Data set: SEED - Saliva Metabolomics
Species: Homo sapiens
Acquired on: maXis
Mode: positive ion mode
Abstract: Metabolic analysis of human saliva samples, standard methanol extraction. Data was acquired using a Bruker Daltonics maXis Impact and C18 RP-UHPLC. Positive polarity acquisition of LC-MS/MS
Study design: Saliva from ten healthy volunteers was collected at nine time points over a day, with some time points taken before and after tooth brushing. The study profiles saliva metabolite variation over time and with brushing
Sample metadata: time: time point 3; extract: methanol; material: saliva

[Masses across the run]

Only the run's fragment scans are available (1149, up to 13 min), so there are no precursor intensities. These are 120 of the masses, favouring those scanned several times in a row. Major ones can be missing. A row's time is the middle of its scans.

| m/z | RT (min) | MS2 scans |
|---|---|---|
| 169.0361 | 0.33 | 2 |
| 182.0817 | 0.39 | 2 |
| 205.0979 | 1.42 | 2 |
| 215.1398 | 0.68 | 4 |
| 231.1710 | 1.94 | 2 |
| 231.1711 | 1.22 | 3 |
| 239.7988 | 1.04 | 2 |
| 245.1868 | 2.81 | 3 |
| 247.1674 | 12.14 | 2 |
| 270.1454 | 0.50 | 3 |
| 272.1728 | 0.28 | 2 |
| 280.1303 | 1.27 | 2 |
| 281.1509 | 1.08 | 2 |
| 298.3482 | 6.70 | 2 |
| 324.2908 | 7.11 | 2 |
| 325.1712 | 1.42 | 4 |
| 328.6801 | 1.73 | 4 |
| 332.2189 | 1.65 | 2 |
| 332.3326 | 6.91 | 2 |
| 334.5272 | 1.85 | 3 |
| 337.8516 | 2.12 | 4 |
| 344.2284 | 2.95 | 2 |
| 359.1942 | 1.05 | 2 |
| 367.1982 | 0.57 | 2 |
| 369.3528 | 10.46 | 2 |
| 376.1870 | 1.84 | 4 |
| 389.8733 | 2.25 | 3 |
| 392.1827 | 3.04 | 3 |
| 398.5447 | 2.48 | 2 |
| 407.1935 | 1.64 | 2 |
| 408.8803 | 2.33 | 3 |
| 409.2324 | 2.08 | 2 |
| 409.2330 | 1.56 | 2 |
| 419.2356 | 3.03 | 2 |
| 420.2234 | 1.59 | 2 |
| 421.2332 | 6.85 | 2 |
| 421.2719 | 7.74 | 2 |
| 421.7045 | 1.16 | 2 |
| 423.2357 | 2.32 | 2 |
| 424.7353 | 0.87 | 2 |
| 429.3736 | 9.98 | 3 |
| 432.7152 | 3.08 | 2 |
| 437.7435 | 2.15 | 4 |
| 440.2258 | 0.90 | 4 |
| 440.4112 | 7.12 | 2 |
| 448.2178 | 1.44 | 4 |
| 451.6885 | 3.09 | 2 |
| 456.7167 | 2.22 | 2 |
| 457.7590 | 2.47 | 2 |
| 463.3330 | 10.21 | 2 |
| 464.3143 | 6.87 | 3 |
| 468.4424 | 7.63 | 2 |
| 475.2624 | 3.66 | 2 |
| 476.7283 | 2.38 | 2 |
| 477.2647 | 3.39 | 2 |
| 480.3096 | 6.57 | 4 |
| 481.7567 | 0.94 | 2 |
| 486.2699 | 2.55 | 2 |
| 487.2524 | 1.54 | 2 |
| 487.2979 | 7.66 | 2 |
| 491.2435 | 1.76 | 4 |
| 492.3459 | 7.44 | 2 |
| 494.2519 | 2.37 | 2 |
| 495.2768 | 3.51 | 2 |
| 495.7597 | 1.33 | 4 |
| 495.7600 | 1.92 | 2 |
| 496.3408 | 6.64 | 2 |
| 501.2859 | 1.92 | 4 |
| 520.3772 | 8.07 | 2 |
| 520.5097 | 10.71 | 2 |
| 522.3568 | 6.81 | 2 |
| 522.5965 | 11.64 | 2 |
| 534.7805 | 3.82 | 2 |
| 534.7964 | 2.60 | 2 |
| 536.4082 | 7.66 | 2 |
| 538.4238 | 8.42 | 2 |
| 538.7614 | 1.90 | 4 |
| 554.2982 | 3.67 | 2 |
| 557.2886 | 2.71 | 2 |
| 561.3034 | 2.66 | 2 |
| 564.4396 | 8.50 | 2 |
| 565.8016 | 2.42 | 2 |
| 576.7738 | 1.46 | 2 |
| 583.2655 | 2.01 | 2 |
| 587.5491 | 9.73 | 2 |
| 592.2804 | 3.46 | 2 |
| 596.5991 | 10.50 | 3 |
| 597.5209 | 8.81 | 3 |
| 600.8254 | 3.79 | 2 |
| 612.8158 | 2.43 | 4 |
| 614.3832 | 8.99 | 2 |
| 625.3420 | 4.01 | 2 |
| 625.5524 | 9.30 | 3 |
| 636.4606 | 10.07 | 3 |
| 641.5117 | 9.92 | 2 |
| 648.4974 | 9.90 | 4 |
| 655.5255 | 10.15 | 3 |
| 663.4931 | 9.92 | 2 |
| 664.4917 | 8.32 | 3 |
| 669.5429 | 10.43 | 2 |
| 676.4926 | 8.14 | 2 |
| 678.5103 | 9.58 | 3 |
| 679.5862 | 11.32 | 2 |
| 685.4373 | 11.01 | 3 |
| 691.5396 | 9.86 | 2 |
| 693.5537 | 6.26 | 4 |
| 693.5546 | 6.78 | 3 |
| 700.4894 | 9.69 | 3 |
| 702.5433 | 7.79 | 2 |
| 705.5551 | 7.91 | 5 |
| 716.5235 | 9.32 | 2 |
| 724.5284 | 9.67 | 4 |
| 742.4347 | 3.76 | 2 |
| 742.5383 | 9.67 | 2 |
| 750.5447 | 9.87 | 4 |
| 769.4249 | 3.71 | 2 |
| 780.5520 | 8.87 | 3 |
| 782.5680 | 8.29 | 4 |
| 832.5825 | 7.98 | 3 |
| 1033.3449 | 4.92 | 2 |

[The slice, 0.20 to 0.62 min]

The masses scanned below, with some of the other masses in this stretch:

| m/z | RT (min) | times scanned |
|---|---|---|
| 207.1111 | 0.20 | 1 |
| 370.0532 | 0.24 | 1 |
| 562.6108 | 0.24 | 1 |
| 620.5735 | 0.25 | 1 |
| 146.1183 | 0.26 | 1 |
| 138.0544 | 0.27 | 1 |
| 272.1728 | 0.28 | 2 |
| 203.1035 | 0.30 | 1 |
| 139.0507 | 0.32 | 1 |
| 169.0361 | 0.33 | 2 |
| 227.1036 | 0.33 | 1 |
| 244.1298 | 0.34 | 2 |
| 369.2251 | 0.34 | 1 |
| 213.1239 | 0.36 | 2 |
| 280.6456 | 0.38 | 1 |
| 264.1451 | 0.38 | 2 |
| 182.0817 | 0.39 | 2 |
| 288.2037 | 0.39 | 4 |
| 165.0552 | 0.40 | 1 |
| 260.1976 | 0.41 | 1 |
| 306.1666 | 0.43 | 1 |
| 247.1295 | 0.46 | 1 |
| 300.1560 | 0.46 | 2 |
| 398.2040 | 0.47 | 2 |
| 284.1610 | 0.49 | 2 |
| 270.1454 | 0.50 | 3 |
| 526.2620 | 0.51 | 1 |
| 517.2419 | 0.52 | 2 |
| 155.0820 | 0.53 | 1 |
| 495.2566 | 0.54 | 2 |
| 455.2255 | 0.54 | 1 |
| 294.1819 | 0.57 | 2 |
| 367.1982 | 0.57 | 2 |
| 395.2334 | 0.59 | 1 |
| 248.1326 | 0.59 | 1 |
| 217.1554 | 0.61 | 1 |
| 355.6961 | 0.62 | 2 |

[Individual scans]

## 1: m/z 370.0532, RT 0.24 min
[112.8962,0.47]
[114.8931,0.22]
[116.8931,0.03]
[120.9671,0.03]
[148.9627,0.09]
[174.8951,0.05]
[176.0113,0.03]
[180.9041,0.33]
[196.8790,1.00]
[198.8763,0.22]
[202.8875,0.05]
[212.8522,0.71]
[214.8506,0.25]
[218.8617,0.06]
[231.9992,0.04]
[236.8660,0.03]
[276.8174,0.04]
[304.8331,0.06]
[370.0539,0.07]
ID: Likely inorganic or metal-containing ion.

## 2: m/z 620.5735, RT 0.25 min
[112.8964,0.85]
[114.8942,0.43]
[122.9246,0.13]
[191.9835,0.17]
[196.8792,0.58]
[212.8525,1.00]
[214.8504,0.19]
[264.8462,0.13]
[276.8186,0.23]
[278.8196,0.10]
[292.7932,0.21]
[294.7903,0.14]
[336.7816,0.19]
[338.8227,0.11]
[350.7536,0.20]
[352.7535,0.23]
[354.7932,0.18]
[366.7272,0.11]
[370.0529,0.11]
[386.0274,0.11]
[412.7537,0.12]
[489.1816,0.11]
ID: Likely inorganic or metal-containing ion.

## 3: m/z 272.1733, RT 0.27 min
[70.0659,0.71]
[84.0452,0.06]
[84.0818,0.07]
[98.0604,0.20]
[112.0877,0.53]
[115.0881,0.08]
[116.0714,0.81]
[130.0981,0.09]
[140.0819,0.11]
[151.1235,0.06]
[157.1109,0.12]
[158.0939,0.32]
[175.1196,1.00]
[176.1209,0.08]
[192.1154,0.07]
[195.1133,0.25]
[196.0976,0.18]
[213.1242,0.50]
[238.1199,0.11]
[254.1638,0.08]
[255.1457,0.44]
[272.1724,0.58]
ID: C11H22N5O3+; most likely C11H21N5O3 as [M+H]+. No structure assigned. Likely class: Carboxylic acids and derivatives.
Candidates for C11H21N5O3 [M+H]+, with the chance of each: NC(N)=NCCCC(N)C(=O)N1CCCC1C(=O)O, p=21%; Prolylarginine, N=C(N)NCCCC(NC(=O)C1CCCN1)C(=O)O, p=6%; something else, p=73%
Annotated peaks: 70.0659 C4H8N+; 84.0452 C4H6NO+; 84.0818 C5H10N+; 98.0604 C5H8NO+; 112.0877 C5H10N3+; 115.0881 C5H11N2O+; 116.0714 C5H10NO2+; 130.0981 C5H12N3O+; 140.0819 C6H10N3O+; 151.1235 C9H15N2+; 158.0939 C6H12N3O2+; 175.1196 C6H15N4O2+; 195.1133 C10H15N2O2+; 213.1242 C10H17N2O3+; 255.1457 C11H19N4O3+; 272.1724 precursor

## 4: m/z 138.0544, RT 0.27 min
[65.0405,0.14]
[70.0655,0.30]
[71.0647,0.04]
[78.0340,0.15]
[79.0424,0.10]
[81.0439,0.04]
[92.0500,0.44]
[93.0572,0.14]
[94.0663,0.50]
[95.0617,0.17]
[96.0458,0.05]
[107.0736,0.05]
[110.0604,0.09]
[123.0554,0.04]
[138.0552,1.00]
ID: Composition C7H8NO2+; not identified further. Likely class: Pyridines and derivatives.
Annotated peaks: 78.0340 C5H4N+; 79.0424 C5H5N+•; 92.0500 C6H6N+; 93.0572 C6H7N+•; 94.0663 C6H8N+; 96.0458 C5H6NO+; 110.0604 C6H8NO+; 138.0552 precursor

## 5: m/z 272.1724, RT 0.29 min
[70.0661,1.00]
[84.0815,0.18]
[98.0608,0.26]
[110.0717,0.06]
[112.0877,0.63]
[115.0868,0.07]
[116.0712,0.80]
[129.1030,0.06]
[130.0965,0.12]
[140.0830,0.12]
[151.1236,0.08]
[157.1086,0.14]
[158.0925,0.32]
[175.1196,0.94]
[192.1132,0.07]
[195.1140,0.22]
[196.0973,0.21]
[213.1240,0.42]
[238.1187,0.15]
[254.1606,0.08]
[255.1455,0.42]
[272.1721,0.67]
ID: Composition C11H22N5O3+; not identified further.
Annotated peaks: 70.0661 C4H8N+; 84.0815 C5H10N+; 98.0608 C5H8NO+; 110.0717 C5H8N3+; 112.0877 C5H10N3+; 115.0868 C5H11N2O+; 116.0712 C5H10NO2+; 129.1030 C6H13N2O+; 140.0830 C6H10N3O+; 151.1236 C9H15N2+; 157.1086 C6H13N4O+; 158.0925 C6H12N3O2+; 175.1196 C6H15N4O2+; 192.1132 C10H14N3O+; 195.1140 C10H15N2O2+; 213.1240 C10H17N2O3+; 255.1455 C11H19N4O3+; 272.1721 precursor

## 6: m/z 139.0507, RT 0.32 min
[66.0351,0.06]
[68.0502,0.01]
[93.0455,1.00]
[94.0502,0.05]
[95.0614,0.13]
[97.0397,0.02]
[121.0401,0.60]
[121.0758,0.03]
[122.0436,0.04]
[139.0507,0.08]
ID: Urocanic acid, C6H6N2O2, [M+H]+, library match (level 2). SMILES O=C(O)C=Cc1cnc[nH]1. (Organoheterocyclic compounds > Azoles).
Annotated peaks: 66.0351 C4H4N+; 68.0502 C4H6N+; 93.0455 C5H5N2+; 95.0614 C5H7N2+; 97.0397 C4H5N2O+; 121.0401 C6H5N2O+; 139.0507 precursor

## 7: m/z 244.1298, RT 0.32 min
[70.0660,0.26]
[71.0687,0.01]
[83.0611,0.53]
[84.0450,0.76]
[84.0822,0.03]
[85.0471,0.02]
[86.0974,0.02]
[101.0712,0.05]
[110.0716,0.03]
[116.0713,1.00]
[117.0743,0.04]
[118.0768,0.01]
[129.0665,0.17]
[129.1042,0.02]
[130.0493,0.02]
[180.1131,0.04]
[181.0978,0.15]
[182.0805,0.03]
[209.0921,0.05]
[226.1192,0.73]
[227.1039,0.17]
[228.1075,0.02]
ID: [M+H]+ of C10H17N3O4; a weak lead is glutaminylproline, NC(=O)CCC(N)C(=O)N1CCCC1C(=O)O or something close to it.
Annotated peaks: 70.0660 C4H8N+; 83.0611 C4H7N2+; 84.0450 C4H6NO+; 101.0712 C4H9N2O+; 116.0713 C5H10NO2+; 129.0665 C5H9N2O2+; 180.1131 C9H14N3O+; 181.0978 C9H13N2O2+; 209.0921 C10H13N2O3+; 226.1192 C10H16N3O3+; 227.1039 C10H15N2O4+

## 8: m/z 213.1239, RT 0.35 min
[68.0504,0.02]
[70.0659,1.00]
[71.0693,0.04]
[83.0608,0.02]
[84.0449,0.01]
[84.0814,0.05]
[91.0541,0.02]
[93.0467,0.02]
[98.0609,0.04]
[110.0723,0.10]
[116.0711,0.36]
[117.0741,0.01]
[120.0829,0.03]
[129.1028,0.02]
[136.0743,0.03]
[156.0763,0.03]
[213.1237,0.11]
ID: [M+H]+ of C10H16N2O3; a weak lead is Pro-Pro, O=C(O)C1CCCN1C(=O)C1CCCN1 or something close to it. Likely class: Carboxylic acids and derivatives.
Annotated peaks: 70.0659 C4H8N+; 84.0814 C5H10N+; 116.0711 C5H10NO2+; 213.1237 precursor

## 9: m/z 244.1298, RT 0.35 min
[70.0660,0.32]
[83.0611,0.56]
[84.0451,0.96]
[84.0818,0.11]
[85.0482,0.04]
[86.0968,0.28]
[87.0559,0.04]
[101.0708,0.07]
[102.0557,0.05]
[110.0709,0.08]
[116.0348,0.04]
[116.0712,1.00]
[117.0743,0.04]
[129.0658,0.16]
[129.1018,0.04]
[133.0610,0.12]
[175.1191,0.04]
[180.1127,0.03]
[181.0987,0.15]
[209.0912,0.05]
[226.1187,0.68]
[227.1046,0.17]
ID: Composition C10H18N3O4+; not identified further. Likely class: Carboxylic acids and derivatives.
Annotated peaks: 70.0660 C4H8N+; 83.0611 C4H7N2+; 84.0451 C4H6NO+; 84.0818 C5H10N+; 86.0968 C5H12N+; 87.0559 C3H7N2O+; 101.0708 C4H9N2O+; 102.0557 C4H8NO2+; 110.0709 C5H8N3+; 116.0348 C4H6NO3+; 116.0712 C5H10NO2+; 129.0658 C5H9N2O2+; 133.0610 C4H9N2O3+; 181.0987 C9H13N2O2+; 226.1187 C10H16N3O3+; 227.1046 C10H15N2O4+

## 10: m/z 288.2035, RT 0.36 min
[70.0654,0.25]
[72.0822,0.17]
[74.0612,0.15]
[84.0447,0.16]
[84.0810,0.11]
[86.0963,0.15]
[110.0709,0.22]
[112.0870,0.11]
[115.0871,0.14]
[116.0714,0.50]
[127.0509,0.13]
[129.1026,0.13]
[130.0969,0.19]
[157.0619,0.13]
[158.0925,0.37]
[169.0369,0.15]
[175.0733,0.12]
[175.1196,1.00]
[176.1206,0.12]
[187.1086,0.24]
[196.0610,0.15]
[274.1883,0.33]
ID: C12H26N5O3+; most likely C12H25N5O3 as [M+H]+. No structure assigned.
Candidates for C12H25N5O3 [M+H]+, with the chance of each: LR dipeptide, CC(C)CC(N)C(=O)NC(CCCN=C(N)N)C(=O)O, p=8%; isoleucylarginine, CCC(C)C(N)C(=O)NC(CCCN=C(N)N)C(=O)O, p=6%; something else, p=86%
Annotated peaks: 70.0654 C4H8N+; 74.0612 C3H8NO+; 84.0447 C4H6NO+; 84.0810 C5H10N+; 86.0963 C5H12N+; 110.0709 C5H8N3+; 112.0870 C5H10N3+; 115.0871 C5H11N2O+; 116.0714 C5H10NO2+; 127.0509 C5H7N2O2+; 129.1026 C6H13N2O+; 157.0619 C6H9N2O3+; 158.0925 C6H12N3O2+; 175.1196 C6H15N4O2+; 187.1086 C8H15N2O3+; 274.1883 C11H24N5O3+

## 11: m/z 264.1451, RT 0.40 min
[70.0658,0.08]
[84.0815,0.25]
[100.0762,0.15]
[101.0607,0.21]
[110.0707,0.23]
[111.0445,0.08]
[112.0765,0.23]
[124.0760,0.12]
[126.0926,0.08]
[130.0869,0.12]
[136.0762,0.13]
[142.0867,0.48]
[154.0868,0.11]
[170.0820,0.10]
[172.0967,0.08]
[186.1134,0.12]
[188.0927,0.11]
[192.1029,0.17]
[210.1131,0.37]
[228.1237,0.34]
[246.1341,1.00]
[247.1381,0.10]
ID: Best ion formula, uncertain: C11H22NO6+.
Annotated peaks: 70.0658 C4H8N+; 84.0815 C5H10N+; 100.0762 C5H10NO+; 101.0607 C5H9O2+; 111.0445 C6H7O2+; 112.0765 C6H10NO+; 124.0760 C7H10NO+; 126.0926 C7H12NO+; 130.0869 C6H12NO2+; 136.0762 C8H10NO+; 142.0867 C7H12NO2+; 154.0868 C8H12NO2+; 170.0820 C8H12NO3+; 172.0967 C8H14NO3+; 186.1134 C9H16NO3+; 188.0927 C8H14NO4+; 192.1029 C11H14NO2+; 210.1131 C11H16NO3+; 228.1237 C11H18NO4+; 246.1341 C11H20NO5+

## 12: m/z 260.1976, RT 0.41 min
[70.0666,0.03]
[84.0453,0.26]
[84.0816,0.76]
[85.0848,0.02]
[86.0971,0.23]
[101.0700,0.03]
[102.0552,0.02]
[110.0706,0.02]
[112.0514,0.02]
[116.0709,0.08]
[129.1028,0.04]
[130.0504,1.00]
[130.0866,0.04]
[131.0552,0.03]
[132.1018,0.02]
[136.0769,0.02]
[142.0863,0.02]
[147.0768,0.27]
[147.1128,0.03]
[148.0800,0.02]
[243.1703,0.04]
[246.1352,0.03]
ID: C12H26N3O3+; most likely C12H25N3O3 as [M+H]+. No structure assigned. Likely class: Carboxylic acids and derivatives.
Candidates for C12H25N3O3 [M+H]+, with the chance of each: Lysyl-Isoleucine, CCC(C)C(NC(=O)C(N)CCCCN)C(=O)O, p=9%; isoleucyl-lysine, CCC(C)C(N)C(=O)NC(CCCCN)C(=O)O, p=5%; H-Lys-Leu-OH, CC(C)CC(NC(=O)C(N)CCCCN)C(=O)O, p=5%; 6-amino-2-(2-aminohexanoylamino)hexanoic acid, CCCCC(N)C(=O)NC(CCCCN)C(=O)O, p=3%; something else, p=78%
Annotated peaks: 84.0453 C4H6NO+; 84.0816 C5H10N+; 86.0971 C5H12N+; 116.0709 C5H10NO2+; 130.0504 C5H8NO3+; 147.0768 C5H11N2O3+; 243.1703 C12H23N2O3+

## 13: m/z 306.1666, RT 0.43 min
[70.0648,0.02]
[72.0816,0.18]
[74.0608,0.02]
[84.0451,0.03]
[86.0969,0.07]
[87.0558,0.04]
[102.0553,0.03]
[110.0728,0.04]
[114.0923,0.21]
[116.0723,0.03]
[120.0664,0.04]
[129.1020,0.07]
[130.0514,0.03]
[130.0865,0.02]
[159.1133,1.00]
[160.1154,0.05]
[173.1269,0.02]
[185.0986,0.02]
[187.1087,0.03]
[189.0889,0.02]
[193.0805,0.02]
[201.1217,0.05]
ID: C12H24N3O6+; most likely C12H23N3O6 as [M+H]+. No structure assigned. Likely class: Carboxylic acids and derivatives.
Candidates for C12H23N3O6 [M+H]+, with the chance of each: Ser-Val-Thr, CC(C)C(NC(=O)C(N)CO)C(=O)NC(C(=O)O)C(C)O, p=25%; something else, p=75%
Annotated peaks: 72.0816 C4H10N+; 86.0969 C5H12N+; 114.0923 C6H12NO+; 120.0664 C4H10NO3+; 129.1020 C6H13N2O+; 159.1133 C7H15N2O2+

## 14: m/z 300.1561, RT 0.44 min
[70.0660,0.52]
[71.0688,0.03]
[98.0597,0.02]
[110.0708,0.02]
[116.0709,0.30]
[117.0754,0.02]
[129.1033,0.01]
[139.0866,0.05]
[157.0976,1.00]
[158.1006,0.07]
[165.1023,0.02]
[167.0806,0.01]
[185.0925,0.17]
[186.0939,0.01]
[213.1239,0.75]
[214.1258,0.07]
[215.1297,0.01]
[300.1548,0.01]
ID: [M+H]+ of C13H21N3O5; probably Ser-Pro-Pro, NC(CO)C(=O)N1CCCC1C(=O)N1CCCC1C(=O)O or a near isomer.
Annotated peaks: 70.0660 C4H8N+; 116.0709 C5H10NO2+; 139.0866 C7H11N2O+; 157.0976 C7H13N2O2+; 185.0925 C8H13N2O3+; 213.1239 C10H17N2O3+; 300.1548 precursor

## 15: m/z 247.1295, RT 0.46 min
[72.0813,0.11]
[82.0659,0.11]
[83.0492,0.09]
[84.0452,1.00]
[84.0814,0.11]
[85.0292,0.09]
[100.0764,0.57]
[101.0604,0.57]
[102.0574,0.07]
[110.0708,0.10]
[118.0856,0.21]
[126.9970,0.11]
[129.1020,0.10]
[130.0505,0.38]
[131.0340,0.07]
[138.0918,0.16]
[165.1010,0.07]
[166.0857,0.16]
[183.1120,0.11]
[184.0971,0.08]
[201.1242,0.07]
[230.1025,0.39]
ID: C10H19N2O5+; most likely C10H18N2O5 as [M+H]+. No structure assigned. Likely class: Carboxylic acids and derivatives.
Candidates for C10H18N2O5 [M+H]+, with the chance of each: 2-(5-aminopentanoylamino)pentanedioic acid, NCCCCC(=O)NC(CCC(=O)O)C(=O)O, p=23%; gamma-glutamylvaline, CC(C)C(NC(=O)CCC(N)C(=O)O)C(=O)O, p=7%; something else, p=70%
Annotated peaks: 72.0813 C4H10N+; 82.0659 C5H8N+; 83.0492 C5H7O+; 84.0452 C4H6NO+; 84.0814 C5H10N+; 85.0292 C4H5O2+; 100.0764 C5H10NO+; 101.0604 C5H9O2+; 129.1020 C6H13N2O+; 130.0505 C5H8NO3+; 131.0340 C5H7O4+; 138.0918 C8H12NO+; 184.0971 C9H14NO3+; 201.1242 C9H17N2O3+; 230.1025 C10H16NO5+

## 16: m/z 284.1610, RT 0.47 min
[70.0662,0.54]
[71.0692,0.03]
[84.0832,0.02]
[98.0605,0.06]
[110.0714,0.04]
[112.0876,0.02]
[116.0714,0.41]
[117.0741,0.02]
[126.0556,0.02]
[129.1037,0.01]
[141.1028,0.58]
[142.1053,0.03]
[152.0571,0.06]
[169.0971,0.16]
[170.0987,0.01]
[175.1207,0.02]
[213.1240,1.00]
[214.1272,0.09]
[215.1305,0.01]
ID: [M+H]+ of C13H21N3O4; probably Ala-Pro-Pro, CC(N)C(=O)N1CCCC1C(=O)N1CCCC1C(=O)O or a near isomer.
Annotated peaks: 70.0662 C4H8N+; 98.0605 C5H8NO+; 110.0714 C5H8N3+; 116.0714 C5H10NO2+; 141.1028 C7H13N2O+; 169.0971 C8H13N2O2+; 213.1240 C10H17N2O3+

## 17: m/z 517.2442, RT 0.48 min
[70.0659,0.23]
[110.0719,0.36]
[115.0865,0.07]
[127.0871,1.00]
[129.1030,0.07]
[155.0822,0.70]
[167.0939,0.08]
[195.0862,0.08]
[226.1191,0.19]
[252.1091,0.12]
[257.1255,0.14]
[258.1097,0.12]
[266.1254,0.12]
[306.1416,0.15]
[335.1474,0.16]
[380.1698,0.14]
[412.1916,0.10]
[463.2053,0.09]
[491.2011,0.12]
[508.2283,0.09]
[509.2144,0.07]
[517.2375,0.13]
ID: By mass alone: 155.0822 C7H11N2O2+, 129.1030 C6H13N2O+, 127.0871 C6H11N2O+, 115.0865 C5H11N2O+, 110.0719 C5H8N3+, 70.0659 C4H8N+. Possible markers: 110.0719 (histidine immonium), 70.0659 (proline immonium).

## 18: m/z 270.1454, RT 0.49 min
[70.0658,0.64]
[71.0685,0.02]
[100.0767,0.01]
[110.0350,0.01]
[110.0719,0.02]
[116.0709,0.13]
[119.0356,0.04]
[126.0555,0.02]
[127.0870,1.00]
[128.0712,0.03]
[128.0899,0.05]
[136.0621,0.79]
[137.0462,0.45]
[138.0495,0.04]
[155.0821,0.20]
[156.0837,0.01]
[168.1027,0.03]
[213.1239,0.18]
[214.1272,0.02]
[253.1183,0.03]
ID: [M+H]+ of C12H19N3O4; probably Gly-Pro-Pro, NCC(=O)N1CCCC1C(=O)N1CCCC1C(=O)O or a near isomer.
Annotated peaks: 70.0658 C4H8N+; 116.0709 C5H10NO2+; 127.0870 C6H11N2O+; 155.0821 C7H11N2O2+; 213.1239 C10H17N2O3+

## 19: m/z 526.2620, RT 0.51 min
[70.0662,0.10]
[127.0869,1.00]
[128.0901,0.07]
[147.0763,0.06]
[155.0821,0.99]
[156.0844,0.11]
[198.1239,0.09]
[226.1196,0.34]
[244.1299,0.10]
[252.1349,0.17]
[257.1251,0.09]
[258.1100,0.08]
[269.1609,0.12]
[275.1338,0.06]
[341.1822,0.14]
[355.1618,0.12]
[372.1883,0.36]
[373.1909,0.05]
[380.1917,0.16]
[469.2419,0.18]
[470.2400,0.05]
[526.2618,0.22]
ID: C22H36N7O8+; most likely C22H35N7O8 as [M+H]+. No structure assigned. Likely class: Polypeptides.
Candidates for C22H35N7O8 [M+H]+, with the chance of each: NCC(=O)N1CCCC1C(=O)N1CCCC1C(=O)NC(CCC(N)=O)C(=O)NC(CCC(N)=O)C(=O)O (in silico), p=23%; something else, p=77%
Annotated peaks: 70.0662 C4H8N+; 127.0869 C6H11N2O+; 147.0763 C5H11N2O3+; 155.0821 C7H11N2O2+; 198.1239 C9H16N3O2+; 226.1196 C10H16N3O3+; 244.1299 C10H18N3O4+; 252.1349 C12H18N3O3+; 355.1618 C15H23N4O6+; 372.1883 C15H26N5O6+; 380.1917 C12H26N7O7+; 469.2419 C20H33N6O7+; 526.2618 precursor

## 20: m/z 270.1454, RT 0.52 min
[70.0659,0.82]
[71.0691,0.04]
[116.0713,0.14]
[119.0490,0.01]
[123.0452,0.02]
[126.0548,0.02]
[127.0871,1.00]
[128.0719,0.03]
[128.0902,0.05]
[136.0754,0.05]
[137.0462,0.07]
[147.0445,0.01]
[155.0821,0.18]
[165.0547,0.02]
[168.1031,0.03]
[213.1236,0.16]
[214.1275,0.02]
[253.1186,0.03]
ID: [M+H]+ of C12H19N3O4; probably Gly-Pro-Pro, NCC(=O)N1CCCC1C(=O)N1CCCC1C(=O)O or a near isomer.
Annotated peaks: 70.0659 C4H8N+; 116.0713 C5H10NO2+; 127.0871 C6H11N2O+; 136.0754 C8H10NO+; 155.0821 C7H11N2O2+; 213.1236 C10H17N2O3+

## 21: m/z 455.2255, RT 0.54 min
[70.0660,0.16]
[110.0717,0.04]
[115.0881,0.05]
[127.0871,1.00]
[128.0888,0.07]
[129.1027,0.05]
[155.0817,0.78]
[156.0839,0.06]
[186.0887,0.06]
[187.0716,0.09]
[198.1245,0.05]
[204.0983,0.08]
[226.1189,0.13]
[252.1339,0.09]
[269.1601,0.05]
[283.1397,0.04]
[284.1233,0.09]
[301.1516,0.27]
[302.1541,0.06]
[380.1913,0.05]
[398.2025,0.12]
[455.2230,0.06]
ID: C19H31N6O7+; most likely C19H30N6O7 as [M+H]+. No structure assigned. Likely class: Polypeptides.
Candidates for C19H30N6O7 [M+H]+, with the chance of each: NCC(=O)N1CCCC1C(=O)N1CCCC1C(=O)NC(CCC(N)=O)C(=O)NCC(=O)O (in silico), p=21%; something else, p=79%
Annotated peaks: 70.0660 C4H8N+; 110.0717 C5H8N3+; 115.0881 C5H11N2O+; 127.0871 C6H11N2O+; 129.1027 C6H13N2O+; 155.0817 C7H11N2O2+; 186.0887 C7H12N3O3+; 187.0716 C7H11N2O4+; 198.1245 C9H16N3O2+; 204.0983 C7H14N3O4+; 226.1189 C10H16N3O3+; 269.1601 C11H25O7+; 301.1516 C12H21N4O5+; 455.2230 precursor

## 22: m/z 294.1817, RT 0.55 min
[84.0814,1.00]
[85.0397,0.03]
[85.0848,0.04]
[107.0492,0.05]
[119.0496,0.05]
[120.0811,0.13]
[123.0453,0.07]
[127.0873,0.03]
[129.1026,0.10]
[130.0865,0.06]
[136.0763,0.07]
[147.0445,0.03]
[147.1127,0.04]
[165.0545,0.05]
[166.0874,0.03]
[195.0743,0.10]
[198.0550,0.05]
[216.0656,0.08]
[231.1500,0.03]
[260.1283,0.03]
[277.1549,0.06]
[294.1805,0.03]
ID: Composition C15H24N3O3+; not identified further. Likely class: Carboxylic acids and derivatives.
Annotated peaks: 84.0814 C5H10N+; 107.0492 C7H7O+; 119.0496 C8H7O+; 120.0811 C8H10N+; 123.0453 C7H7O2+; 129.1026 C6H13N2O+; 130.0865 C6H12NO2+; 136.0763 C8H10NO+; 147.1127 C6H15N2O2+; 165.0545 C9H9O3+; 277.1549 C15H21N2O3+; 294.1805 precursor

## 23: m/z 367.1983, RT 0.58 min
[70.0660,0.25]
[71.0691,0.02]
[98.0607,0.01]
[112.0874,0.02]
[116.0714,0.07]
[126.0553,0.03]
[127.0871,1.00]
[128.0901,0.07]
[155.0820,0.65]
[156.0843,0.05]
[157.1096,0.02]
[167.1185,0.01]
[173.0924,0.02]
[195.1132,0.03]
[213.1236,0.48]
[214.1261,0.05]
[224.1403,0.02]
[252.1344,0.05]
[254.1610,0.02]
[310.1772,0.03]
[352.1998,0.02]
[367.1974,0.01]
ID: [M+H]+ of C17H26N4O5; a weak lead is NCC(=O)N1CCCC1C(=O)N1CCCC1C(=O)N1CCCC1C(=O)O or something close to it. Likely class: Polypeptides.
Annotated peaks: 70.0660 C4H8N+; 116.0714 C5H10NO2+; 127.0871 C6H11N2O+; 155.0820 C7H11N2O2+; 213.1236 C10H17N2O3+; 252.1344 C12H18N3O3+; 367.1974 precursor

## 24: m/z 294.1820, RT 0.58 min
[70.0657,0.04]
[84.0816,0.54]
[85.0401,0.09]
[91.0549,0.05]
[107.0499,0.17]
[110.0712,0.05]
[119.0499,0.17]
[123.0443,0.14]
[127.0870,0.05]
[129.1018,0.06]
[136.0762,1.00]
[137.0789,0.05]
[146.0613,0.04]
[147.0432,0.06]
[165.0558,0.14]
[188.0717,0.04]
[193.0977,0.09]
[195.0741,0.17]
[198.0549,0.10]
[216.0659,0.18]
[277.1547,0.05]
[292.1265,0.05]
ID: [M+H]+ of C15H23N3O3; a weak lead is Lysylphenylalanine, NCCCCC(N)C(=O)NC(Cc1ccccc1)C(=O)O or something close to it.
Annotated peaks: 70.0657 C4H8N+; 84.0816 C5H10N+; 85.0401 C3H5N2O+; 91.0549 C7H7+; 107.0499 C7H7O+; 110.0712 C5H8N3+; 119.0499 C8H7O+; 123.0443 C7H7O2+; 127.0870 C6H11N2O+; 136.0762 C8H10NO+; 146.0613 C9H8NO+; 165.0558 C9H9O3+; 193.0977 C10H13N2O2+; 277.1547 C15H21N2O3+

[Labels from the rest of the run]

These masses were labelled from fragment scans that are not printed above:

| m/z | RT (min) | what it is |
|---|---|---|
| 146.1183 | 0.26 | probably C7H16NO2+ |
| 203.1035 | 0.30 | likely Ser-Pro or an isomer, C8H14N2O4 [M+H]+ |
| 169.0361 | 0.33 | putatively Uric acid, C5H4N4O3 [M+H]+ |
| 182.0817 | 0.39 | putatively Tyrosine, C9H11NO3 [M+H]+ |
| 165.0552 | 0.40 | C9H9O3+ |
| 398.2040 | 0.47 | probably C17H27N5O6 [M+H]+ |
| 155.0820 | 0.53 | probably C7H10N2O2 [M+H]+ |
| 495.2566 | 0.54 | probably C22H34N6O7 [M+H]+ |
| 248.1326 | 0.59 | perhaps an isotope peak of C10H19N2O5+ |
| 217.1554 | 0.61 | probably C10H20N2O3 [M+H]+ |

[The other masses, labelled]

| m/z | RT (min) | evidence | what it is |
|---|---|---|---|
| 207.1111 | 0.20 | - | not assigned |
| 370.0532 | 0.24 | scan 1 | probably an inorganic or metal-containing ion |
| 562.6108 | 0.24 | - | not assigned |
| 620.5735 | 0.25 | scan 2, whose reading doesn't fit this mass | not assigned |
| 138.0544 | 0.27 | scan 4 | C7H8NO2+ |
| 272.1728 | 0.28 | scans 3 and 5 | probably C11H21N5O3 [M+H]+ |
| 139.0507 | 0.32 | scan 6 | putatively Urocanic acid, C6H6N2O2 [M+H]+ |
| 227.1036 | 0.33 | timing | probably [M+H-NH3]+ of the molecule that gives 244.1298 (tentatively glutaminylproline or an isomer) |
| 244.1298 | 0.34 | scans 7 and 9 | tentatively glutaminylproline or an isomer, C10H17N3O4 [M+H]+ |
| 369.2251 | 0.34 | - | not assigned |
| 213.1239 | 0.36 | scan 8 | tentatively Pro-Pro or an isomer, C10H16N2O3 [M+H]+ |
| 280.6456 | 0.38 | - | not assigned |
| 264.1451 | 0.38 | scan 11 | tentatively C11H22NO6+ |
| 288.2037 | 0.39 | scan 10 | probably C12H25N5O3 [M+H]+ |
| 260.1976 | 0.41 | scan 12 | probably C12H25N3O3 [M+H]+ |
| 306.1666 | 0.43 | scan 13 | probably C12H23N3O6 [M+H]+ |
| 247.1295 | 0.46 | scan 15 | probably C10H18N2O5 [M+H]+ |
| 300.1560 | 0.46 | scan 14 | likely Ser-Pro-Pro or an isomer, C13H21N3O5 [M+H]+ |
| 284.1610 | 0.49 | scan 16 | likely Ala-Pro-Pro or an isomer, C13H21N3O4 [M+H]+ |
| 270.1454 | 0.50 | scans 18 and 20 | likely Gly-Pro-Pro or an isomer, C12H19N3O4 [M+H]+ |
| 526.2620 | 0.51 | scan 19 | probably C22H35N7O8 [M+H]+ |
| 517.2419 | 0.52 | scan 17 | not assigned |
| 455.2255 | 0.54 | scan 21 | probably C19H30N6O7 [M+H]+ |
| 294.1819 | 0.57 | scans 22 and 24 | tentatively Lysylphenylalanine or an isomer, C15H23N3O3 [M+H]+ |
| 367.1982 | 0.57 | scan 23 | tentatively NCC(=O)N1CCCC1C(=O)N1CCCC1C(=O)N1CCCC1C(=O)O or an isomer, C17H26N4O5 [M+H]+ |
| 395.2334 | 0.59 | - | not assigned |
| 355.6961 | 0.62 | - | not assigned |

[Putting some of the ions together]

- At 0.34 min, 2 masses probably come from one molecule, tentatively glutaminylproline or an isomer (C10H17N3O4): 244.1298 [M+H]+ and 227.1036 [M+H-NH3]+.